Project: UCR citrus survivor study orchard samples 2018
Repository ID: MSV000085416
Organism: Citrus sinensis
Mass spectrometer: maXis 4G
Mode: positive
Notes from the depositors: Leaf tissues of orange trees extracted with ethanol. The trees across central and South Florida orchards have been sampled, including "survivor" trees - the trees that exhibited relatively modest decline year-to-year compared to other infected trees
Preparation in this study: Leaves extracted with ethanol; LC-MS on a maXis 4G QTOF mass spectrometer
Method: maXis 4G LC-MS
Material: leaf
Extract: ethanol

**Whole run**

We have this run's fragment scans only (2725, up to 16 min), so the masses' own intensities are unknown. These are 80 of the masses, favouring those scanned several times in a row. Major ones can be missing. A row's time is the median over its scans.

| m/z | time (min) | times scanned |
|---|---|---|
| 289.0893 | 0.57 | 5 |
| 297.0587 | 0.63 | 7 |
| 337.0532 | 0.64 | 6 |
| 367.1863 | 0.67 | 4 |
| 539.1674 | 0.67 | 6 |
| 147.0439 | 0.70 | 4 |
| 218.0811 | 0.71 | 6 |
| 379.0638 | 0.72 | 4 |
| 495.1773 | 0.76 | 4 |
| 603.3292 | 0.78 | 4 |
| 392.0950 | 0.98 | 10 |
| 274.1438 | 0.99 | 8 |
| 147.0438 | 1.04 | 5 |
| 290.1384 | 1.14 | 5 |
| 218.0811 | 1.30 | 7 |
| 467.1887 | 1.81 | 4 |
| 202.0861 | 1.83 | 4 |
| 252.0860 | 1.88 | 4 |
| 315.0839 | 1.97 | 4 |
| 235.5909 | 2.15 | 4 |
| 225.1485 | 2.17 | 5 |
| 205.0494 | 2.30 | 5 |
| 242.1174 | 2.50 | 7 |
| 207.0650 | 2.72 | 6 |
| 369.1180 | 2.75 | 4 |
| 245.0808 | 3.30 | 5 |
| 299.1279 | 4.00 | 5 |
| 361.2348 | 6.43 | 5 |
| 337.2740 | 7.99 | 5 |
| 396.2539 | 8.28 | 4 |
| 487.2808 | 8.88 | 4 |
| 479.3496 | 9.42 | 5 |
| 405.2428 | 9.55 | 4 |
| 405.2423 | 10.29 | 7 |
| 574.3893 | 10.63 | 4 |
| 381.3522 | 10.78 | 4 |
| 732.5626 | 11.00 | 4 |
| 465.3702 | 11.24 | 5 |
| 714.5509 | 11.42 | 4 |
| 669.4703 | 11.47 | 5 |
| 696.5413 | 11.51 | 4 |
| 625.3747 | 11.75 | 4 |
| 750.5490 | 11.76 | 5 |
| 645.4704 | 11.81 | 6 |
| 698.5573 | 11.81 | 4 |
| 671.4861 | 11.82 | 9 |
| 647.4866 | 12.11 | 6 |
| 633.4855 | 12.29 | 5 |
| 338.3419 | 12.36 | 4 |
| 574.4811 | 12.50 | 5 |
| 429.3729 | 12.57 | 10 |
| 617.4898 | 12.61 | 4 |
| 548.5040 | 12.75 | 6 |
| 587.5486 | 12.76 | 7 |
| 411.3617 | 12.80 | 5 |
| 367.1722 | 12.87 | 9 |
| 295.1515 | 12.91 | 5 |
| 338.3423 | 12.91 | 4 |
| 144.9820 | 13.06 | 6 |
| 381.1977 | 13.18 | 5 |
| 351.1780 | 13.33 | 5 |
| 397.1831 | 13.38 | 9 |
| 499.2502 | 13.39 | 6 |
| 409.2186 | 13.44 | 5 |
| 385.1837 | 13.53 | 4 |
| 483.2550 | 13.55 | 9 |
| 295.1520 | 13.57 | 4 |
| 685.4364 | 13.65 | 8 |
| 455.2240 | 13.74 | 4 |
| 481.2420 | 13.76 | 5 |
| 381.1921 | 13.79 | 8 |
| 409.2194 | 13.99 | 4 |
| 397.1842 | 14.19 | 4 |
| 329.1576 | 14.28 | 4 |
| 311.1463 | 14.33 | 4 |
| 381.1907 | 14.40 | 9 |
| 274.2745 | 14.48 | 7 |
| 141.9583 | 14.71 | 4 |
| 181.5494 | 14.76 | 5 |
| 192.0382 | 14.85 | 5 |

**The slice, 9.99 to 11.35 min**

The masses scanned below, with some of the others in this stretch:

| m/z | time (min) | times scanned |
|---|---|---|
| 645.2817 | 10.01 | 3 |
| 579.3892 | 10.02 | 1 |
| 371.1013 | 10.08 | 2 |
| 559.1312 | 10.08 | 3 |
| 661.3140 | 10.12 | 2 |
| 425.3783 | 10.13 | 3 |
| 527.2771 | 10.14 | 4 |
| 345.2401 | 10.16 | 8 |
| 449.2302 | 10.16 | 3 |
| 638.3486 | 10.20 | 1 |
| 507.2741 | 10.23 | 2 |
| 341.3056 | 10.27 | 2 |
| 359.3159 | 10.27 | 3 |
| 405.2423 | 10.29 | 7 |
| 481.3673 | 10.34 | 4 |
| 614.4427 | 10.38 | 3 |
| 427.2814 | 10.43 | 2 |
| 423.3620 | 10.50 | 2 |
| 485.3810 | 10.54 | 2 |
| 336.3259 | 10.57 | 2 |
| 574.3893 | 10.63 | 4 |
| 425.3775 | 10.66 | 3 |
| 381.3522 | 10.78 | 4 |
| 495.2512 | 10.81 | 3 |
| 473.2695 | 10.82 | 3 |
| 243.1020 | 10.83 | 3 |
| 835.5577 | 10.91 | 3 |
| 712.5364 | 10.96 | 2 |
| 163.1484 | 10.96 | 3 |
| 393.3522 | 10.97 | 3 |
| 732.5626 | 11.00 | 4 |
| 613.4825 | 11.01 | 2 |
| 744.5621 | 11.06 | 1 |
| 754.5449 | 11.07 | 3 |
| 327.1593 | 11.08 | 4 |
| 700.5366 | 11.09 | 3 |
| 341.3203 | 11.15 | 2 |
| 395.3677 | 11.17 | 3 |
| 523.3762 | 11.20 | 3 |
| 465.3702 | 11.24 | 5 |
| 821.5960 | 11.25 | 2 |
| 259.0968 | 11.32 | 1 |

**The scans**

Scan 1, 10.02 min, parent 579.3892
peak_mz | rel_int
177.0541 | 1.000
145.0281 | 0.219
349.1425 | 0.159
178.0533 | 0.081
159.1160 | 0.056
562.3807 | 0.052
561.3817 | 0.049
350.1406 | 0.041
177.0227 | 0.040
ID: Best ion formula, uncertain: C33H55O8+. Estimated probability 0.84.
Annotated peaks: 177.0541 C10H9O3+; 159.1160 C12H15+; 145.0281 C9H5O2+

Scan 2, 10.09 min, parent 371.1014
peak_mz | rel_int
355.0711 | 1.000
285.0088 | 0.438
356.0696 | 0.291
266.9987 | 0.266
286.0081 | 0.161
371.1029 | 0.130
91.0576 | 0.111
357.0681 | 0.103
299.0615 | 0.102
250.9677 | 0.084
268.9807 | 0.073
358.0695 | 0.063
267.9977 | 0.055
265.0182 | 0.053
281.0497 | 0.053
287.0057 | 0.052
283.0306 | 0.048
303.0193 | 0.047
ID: Reads as siloxane background ion. Estimated probability 0.95.

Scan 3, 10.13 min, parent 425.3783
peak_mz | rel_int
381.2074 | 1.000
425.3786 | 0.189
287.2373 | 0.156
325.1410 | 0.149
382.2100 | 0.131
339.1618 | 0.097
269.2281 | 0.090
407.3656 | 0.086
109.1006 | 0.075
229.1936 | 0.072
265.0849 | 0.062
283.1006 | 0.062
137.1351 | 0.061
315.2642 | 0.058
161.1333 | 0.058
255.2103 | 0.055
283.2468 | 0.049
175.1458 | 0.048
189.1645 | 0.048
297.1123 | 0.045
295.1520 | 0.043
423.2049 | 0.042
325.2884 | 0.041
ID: Composition C30H49O+; not identified further. This scan alone may not settle the call. Much of the strong signal is not assigned to this ion.

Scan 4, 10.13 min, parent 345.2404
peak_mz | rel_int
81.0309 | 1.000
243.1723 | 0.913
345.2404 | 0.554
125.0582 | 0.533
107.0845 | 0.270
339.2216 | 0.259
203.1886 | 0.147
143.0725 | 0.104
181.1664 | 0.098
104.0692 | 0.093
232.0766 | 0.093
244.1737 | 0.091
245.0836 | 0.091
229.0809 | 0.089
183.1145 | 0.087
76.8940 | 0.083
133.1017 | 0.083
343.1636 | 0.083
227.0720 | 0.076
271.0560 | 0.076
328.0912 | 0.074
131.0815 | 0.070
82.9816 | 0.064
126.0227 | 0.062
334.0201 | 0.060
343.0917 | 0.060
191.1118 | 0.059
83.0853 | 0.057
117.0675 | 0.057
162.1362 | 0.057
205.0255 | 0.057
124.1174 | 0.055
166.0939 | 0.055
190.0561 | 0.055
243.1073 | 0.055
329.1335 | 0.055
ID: Best ion formula, uncertain: C20H34NaO3+. Estimated probability 0.82.
Annotated peaks: 345.2404 C20H34NaO3+ (precursor); 243.1723 C15H24NaO+ loss of C5H10O2; 133.1017 C10H13+; 107.0845 C8H11+; 83.0853 C6H11+; 81.0309 C3H6NaO+

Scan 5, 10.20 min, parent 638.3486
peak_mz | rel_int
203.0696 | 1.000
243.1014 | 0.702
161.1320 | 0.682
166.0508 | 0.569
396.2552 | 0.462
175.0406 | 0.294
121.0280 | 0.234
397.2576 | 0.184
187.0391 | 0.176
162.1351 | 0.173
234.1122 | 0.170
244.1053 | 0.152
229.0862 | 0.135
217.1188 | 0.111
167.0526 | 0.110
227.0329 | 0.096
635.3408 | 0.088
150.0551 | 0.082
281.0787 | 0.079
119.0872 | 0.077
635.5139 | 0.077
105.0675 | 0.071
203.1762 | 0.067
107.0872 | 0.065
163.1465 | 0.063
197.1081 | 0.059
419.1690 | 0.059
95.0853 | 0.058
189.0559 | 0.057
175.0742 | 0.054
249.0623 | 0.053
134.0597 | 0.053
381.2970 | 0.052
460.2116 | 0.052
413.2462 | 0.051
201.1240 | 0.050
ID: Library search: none. No formula scored well. Small ions: 161.1320 C12H17+, 95.0853 C7H11+.

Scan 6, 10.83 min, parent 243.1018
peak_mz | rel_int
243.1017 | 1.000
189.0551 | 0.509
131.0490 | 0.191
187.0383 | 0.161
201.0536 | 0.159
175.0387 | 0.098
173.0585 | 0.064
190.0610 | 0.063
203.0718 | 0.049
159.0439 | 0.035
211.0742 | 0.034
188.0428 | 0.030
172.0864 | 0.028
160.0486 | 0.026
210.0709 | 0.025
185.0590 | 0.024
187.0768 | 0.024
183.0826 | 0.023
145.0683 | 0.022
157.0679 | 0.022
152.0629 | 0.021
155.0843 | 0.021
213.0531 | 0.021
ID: Composition C15H15O3+; not identified further. Estimated probability 1.00.
Annotated peaks: 243.1017 C15H15O3+ (precursor); 211.0742 C14H11O2+ loss of CH4O; 201.0536 C12H9O3+ loss of C3H6; 189.0551 C11H9O3+ loss of C4H6; 187.0383 C11H7O3+ loss of C4H8; 185.0590 C12H9O2+ loss of C3H6O; 175.0387 C10H7O3+ loss of C5H8; 159.0439 C10H7O2+ loss of C5H8O; 155.0843 C12H11+ loss of C3H4O3; 131.0490 C9H7O+ loss of C6H8O2

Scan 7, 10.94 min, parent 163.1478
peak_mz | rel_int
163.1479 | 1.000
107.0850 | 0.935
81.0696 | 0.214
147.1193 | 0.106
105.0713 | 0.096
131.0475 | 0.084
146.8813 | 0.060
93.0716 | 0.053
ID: Composition C12H19+; not identified further. Estimated probability 1.00.
Annotated peaks: 163.1479 C12H19+ (precursor); 107.0850 C8H11+ loss of C4H8; 81.0696 C6H9+ loss of C6H10

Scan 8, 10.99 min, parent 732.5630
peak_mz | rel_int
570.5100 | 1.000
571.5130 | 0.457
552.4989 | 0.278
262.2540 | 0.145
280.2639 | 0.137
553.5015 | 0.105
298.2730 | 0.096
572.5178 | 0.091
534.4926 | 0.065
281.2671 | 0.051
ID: C40H78NO10+; most likely C40H77NO10 as [M+H]+. No structure assigned. Estimated probability 0.96.
Annotated peaks: 570.5100 C34H68NO5+ loss of C6H10O5; 552.4989 C34H66NO4+ loss of C6H12O6; 298.2730 C18H36NO2+; 280.2639 C18H34NO+; 262.2540 C18H32N+

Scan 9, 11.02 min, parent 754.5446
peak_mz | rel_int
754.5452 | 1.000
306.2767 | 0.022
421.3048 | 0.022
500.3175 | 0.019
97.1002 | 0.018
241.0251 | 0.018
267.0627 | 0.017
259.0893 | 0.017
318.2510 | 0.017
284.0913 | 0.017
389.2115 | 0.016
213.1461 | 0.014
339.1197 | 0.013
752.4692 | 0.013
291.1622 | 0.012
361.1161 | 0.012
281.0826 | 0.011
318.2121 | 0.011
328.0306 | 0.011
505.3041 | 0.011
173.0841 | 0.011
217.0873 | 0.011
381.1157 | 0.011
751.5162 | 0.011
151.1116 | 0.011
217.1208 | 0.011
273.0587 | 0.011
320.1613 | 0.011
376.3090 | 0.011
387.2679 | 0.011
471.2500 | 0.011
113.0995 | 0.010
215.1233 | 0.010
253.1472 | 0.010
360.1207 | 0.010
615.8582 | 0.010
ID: Appears at about the same time as scan 8, and the two masses fit one molecule, C40H77NO10, as [M+H]+ there and [M+Na]+ here. Tentatively the lipid HexCer 34:1;O4 (C40H77NO10, [M+Na]+). This scan alone may not settle the call. Estimated probability 0.69.
Annotated peaks: 754.5452 C40H77NNaO10+ (precursor); 500.3175 C24H47NNaO8+; 387.2679 C28H35O+; 306.2767 C18H37NNaO+; 291.1622 C20H21NO+•; 217.1208 C12H18NaO2+; 217.0873 C16H11N+•; 213.1461 C10H22NaO3+; 173.0841 C11H11NO+•; 151.1116 C10H15O+; 97.1002 C7H13+

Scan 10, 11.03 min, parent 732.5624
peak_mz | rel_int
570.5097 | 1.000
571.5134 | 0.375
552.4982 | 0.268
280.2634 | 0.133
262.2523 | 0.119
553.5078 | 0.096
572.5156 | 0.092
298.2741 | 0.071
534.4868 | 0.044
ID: Comes out with scan 9, and together they fit one molecule, C40H77NO10, as [M+Na]+ there and [M+H]+ here. The ion is then C40H78NO10+.
Annotated peaks: 570.5097 C34H68NO5+ loss of C6H10O5; 552.4982 C34H66NO4+ loss of C6H12O6; 534.4868 C34H64NO3+ loss of C6H14O7; 298.2741 C18H36NO2+; 280.2634 C18H34NO+; 262.2523 C18H32N+

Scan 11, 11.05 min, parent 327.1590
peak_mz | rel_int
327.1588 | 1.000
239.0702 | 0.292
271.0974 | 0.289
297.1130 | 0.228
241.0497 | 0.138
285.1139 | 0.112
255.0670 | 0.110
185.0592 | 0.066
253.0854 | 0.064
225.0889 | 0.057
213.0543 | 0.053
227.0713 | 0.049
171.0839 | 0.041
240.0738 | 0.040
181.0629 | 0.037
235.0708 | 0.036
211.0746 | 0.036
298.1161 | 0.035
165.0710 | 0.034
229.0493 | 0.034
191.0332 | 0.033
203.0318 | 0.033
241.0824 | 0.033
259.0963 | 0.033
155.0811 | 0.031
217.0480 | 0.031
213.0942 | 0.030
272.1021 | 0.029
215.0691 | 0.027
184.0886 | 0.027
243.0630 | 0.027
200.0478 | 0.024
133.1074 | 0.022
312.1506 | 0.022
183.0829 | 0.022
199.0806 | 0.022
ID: C20H23O4+; most likely C20H22O4 as [M+H]+. No structure assigned. Estimated probability 0.96.
Annotated peaks: 327.1588 C20H23O4+ (precursor); 297.1130 C18H17O4+ loss of C2H6; 271.0974 C16H15O4+ loss of C4H8; 259.0963 C15H15O4+ loss of C5H8; 253.0854 C16H13O3+ loss of C4H10O; 241.0497 C14H9O4+ loss of C6H14; 239.0702 C15H11O3+ loss of C5H12O; 229.0493 C13H9O4+ loss of C7H14; 215.0691 C13H11O3+ loss of C7H12O; 213.0543 C13H9O3+ loss of C7H14O; 211.0746 C14H11O2+ loss of C6H12O2; 191.0332 C10H7O4+ loss of C10H16; 185.0592 C12H9O2+ loss of C8H14O2
Structure candidates for C20H22O4 [M+H]+, most likely first: Dentatin, C=CC(C)(C)c1c2c(c(OC)c3ccc(=O)oc13)C=CC(C)(C)O2 (29%); C=CC(C)(C)c1c(OC)c2c(c3ccc(=O)oc13)OC(C)(C)C=C2 (17%); other (54%)

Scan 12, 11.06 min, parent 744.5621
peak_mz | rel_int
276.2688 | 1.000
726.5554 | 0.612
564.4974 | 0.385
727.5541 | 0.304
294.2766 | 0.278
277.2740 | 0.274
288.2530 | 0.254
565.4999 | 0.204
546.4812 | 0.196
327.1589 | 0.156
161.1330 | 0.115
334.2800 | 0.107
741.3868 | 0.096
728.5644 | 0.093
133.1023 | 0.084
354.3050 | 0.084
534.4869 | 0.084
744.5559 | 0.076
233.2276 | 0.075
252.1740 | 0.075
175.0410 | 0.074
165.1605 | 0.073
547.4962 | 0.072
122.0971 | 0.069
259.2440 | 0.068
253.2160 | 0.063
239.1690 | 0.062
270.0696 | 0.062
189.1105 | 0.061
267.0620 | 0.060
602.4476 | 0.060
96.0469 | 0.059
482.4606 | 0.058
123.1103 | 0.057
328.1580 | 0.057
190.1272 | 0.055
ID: C41H78NO10+; most likely C41H77NO10 as [M+H]+. No structure assigned. Estimated probability 0.75. Likely class: Sphingolipids.
Annotated peaks: 744.5559 C41H78NO10+ (precursor); 565.4999 C39H65O2+; 564.4974 C35H66NO4+ loss of C6H12O6; 546.4812 C39H62O+•; 534.4869 C34H64NO3+; 328.1580 C12H26NO9+; 327.1589 C20H23O4+; 288.2530 C16H34NO3+; 276.2688 C19H34N+; 253.2160 C16H29O2+; 252.1740 C18H22N+; 161.1330 C12H17+; 122.0971 C8H12N+

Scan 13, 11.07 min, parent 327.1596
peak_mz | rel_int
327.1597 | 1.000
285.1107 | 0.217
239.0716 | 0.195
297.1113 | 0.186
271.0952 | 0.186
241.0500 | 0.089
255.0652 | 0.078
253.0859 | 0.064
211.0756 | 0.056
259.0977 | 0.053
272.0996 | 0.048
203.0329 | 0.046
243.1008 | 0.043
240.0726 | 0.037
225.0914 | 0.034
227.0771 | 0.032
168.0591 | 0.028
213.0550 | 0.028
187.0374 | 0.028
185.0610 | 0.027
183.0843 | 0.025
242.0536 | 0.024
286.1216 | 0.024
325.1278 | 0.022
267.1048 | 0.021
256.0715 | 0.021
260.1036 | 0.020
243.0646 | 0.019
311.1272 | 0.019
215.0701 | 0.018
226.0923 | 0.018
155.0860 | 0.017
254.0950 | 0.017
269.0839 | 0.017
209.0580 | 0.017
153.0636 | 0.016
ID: C20H23O4+; most likely C20H22O4 as [M+H]+. No structure assigned. Estimated probability 0.97.
Annotated peaks: 327.1597 C20H23O4+ (precursor); 311.1272 C19H19O4+ loss of CH4; 297.1113 C18H17O4+ loss of C2H6; 285.1107 C17H17O4+ loss of C3H6; 271.0952 C16H15O4+ loss of C4H8; 255.0652 C15H11O4+ loss of C5H12; 253.0859 C16H13O3+ loss of C4H10O; 243.1008 C15H15O3+ loss of C5H8O; 243.0646 C14H11O4+ loss of C6H12; 241.0500 C14H9O4+ loss of C6H14; 225.0914 C15H13O2+ loss of C5H10O2; 215.0701 C13H11O3+ loss of C7H12O; 213.0550 C13H9O3+ loss of C7H14O; 211.0756 C14H11O2+ loss of C6H12O2; 203.0329 C11H7O4+ loss of C9H16; 155.0860 C12H11+ loss of C8H12O4
Structure candidates for C20H22O4 [M+H]+, most likely first: Dentatin, C=CC(C)(C)c1c2c(c(OC)c3ccc(=O)oc13)C=CC(C)(C)O2 (29%); C=CC(C)(C)c1c(OC)c2c(c3ccc(=O)oc13)OC(C)(C)C=C2 (17%); other (54%)

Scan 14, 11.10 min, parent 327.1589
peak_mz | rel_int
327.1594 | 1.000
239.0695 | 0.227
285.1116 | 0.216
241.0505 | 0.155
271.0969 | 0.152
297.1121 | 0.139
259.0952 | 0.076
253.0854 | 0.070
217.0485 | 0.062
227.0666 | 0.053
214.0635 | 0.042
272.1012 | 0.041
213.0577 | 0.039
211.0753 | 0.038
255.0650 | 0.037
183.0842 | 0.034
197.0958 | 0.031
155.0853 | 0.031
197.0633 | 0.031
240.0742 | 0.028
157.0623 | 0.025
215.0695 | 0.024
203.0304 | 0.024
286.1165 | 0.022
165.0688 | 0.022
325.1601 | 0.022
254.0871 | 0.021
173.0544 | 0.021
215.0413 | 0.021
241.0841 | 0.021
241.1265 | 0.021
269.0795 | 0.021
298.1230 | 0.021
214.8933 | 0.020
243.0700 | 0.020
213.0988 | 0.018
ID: C20H23O4+; most likely C20H22O4 as [M+H]+. No structure assigned. Estimated probability 0.96.
Annotated peaks: 327.1594 C20H23O4+ (precursor); 297.1121 C18H17O4+ loss of C2H6; 285.1116 C17H17O4+ loss of C3H6; 271.0969 C16H15O4+ loss of C4H8; 269.0795 C16H13O4+ loss of C4H10; 259.0952 C15H15O4+ loss of C5H8; 255.0650 C15H11O4+ loss of C5H12; 253.0854 C16H13O3+ loss of C4H10O; 241.0505 C14H9O4+ loss of C6H14; 239.0695 C15H11O3+ loss of C5H12O; 217.0485 C12H9O4+ loss of C8H14; 215.0695 C13H11O3+ loss of C7H12O; 211.0753 C14H11O2+ loss of C6H12O2; 197.0958 C14H13O+ loss of C6H10O3; 165.0688 C13H9+ loss of C7H14O4; 155.0853 C12H11+ loss of C8H12O4
Structure candidates for C20H22O4 [M+H]+, most likely first: Dentatin, C=CC(C)(C)c1c2c(c(OC)c3ccc(=O)oc13)C=CC(C)(C)O2 (29%); C=CC(C)(C)c1c(OC)c2c(c3ccc(=O)oc13)OC(C)(C)C=C2 (17%); other (54%)

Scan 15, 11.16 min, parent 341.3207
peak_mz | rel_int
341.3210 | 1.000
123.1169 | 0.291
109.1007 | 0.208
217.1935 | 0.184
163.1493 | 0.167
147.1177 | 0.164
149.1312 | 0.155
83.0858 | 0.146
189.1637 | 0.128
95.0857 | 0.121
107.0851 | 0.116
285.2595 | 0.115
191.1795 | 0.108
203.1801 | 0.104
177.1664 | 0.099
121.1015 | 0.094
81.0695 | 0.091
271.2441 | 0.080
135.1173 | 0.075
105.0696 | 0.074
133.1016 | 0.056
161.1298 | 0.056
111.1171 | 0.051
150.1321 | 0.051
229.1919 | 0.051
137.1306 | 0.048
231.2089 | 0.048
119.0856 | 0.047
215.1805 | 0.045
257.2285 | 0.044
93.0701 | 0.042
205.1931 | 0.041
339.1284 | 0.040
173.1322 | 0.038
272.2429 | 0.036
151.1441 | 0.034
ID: Composition C25H41+; not identified further. Estimated probability 1.00.
Annotated peaks: 341.3210 C25H41+ (precursor); 203.1801 C15H23+ loss of C10H18; 191.1795 C14H23+ loss of C11H18; 189.1637 C14H21+ loss of C11H20; 173.1322 C13H17+ loss of C12H24; 135.1173 C10H15+; 133.1016 C10H13+; 123.1169 C9H15+; 121.1015 C9H13+; 119.0856 C9H11+; 111.1171 C8H15+; 109.1007 C8H13+; 107.0851 C8H11+; 105.0696 C8H9+; 95.0857 C7H11+; 93.0701 C7H9+; 83.0858 C6H11+; 81.0695 C6H9+

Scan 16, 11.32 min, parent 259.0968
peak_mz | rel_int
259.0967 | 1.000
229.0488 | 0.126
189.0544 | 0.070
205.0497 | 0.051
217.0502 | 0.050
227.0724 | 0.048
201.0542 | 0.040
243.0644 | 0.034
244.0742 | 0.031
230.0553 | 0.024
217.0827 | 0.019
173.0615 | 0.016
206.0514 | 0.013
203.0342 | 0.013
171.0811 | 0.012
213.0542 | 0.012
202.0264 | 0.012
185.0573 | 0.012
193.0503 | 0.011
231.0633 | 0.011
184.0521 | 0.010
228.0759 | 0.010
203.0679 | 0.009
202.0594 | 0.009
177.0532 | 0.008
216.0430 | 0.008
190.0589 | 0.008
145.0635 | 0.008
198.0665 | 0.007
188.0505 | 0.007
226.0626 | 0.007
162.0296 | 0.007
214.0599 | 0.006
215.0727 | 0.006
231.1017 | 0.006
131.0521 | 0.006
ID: C15H15O4+; most likely C15H14O4 as [M+H]+. No structure assigned. Estimated probability 0.90.
Annotated peaks: 259.0967 C15H15O4+ (precursor); 243.0644 C14H11O4+ loss of CH4; 231.1017 C14H15O3+ loss of CO; 229.0488 C13H9O4+ loss of C2H6; 217.0502 C12H9O4+ loss of C3H6; 213.0542 C13H9O3+ loss of C2H6O; 205.0497 C11H9O4+ loss of C4H6; 203.0342 C11H7O4+ loss of C4H8; 201.0542 C12H9O3+ loss of C3H6O; 193.0503 C10H9O4+ loss of C5H6; 189.0544 C11H9O3+ loss of C4H6O; 171.0811 C12H11O+ loss of C3H4O3
Structure candidates for C15H14O4 [M+H]+, most likely first: Xanthoxyletin, COc1c2c(cc3oc(=O)ccc13)OC(C)(C)C=C2 (24%); 5-Methoxyseselin, COc1cc2c(c3oc(=O)ccc13)C=CC(C)(C)O2 (7%); other (69%)

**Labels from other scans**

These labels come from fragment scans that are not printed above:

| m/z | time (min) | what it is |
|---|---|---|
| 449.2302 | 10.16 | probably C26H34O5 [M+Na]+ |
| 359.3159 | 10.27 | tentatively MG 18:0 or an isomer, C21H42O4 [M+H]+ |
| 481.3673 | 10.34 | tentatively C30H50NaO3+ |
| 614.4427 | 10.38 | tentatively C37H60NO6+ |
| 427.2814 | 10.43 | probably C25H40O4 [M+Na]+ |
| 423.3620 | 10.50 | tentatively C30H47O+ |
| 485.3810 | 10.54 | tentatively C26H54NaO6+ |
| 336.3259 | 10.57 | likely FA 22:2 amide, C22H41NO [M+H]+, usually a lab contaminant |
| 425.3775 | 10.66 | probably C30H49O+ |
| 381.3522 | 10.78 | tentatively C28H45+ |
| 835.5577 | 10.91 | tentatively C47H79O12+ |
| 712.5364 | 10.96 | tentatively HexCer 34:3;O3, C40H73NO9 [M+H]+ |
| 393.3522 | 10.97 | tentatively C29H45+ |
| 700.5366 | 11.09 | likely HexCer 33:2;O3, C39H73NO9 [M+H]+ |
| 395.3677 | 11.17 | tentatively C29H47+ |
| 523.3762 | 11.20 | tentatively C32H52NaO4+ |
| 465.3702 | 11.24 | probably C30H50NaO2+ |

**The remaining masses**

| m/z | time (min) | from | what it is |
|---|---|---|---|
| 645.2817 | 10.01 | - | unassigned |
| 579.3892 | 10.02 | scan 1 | tentatively C33H55O8+ |
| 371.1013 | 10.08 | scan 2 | probably a siloxane background ion |
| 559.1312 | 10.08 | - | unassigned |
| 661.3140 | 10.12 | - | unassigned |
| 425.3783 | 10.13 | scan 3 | probably C30H49O+ (the spectrum may be mixed) |
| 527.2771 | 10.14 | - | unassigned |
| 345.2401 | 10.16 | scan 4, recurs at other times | tentatively C20H34NaO3+ (perhaps background, or a peak's tail) |
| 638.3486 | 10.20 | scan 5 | unassigned |
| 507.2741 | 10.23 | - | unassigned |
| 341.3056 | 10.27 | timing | probably [M+H-H2O]+ of the molecule that gives 359.3159 (tentatively MG 18:0 or an isomer) |
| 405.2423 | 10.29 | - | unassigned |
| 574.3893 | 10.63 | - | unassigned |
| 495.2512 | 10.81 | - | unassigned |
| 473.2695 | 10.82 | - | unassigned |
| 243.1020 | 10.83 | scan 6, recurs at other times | C15H15O3+ (perhaps background, or a peak's tail) |
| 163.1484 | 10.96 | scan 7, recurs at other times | C12H19+ (perhaps background, or a peak's tail) |
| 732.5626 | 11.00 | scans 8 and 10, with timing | probably [M+H]+ of the molecule that gives 754.5449 (tentatively HexCer 34:1;O4) |
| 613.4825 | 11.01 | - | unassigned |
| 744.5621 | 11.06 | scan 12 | probably C41H77NO10 [M+H]+ |
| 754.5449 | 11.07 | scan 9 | tentatively HexCer 34:1;O4, C40H77NO10 [M+Na]+ |
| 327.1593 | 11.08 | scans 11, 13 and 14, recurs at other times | probably C20H22O4 [M+H]+ (perhaps background, or a peak's tail) |
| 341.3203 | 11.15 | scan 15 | C25H41+ |
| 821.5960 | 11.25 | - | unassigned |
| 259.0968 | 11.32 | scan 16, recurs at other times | probably C15H14O4 [M+H]+ (perhaps background, or a peak's tail) |

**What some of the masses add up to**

- At 10.27 min, 2 masses probably come from one molecule, tentatively MG 18:0 or an isomer (C21H42O4): 359.3159 [M+H]+ and 341.3056 [M+H-H2O]+.
- At 11.07 min, 2 masses probably come from one molecule, tentatively HexCer 34:1;O4 (C40H77NO10): 754.5449 [M+Na]+ and 732.5626 [M+H]+.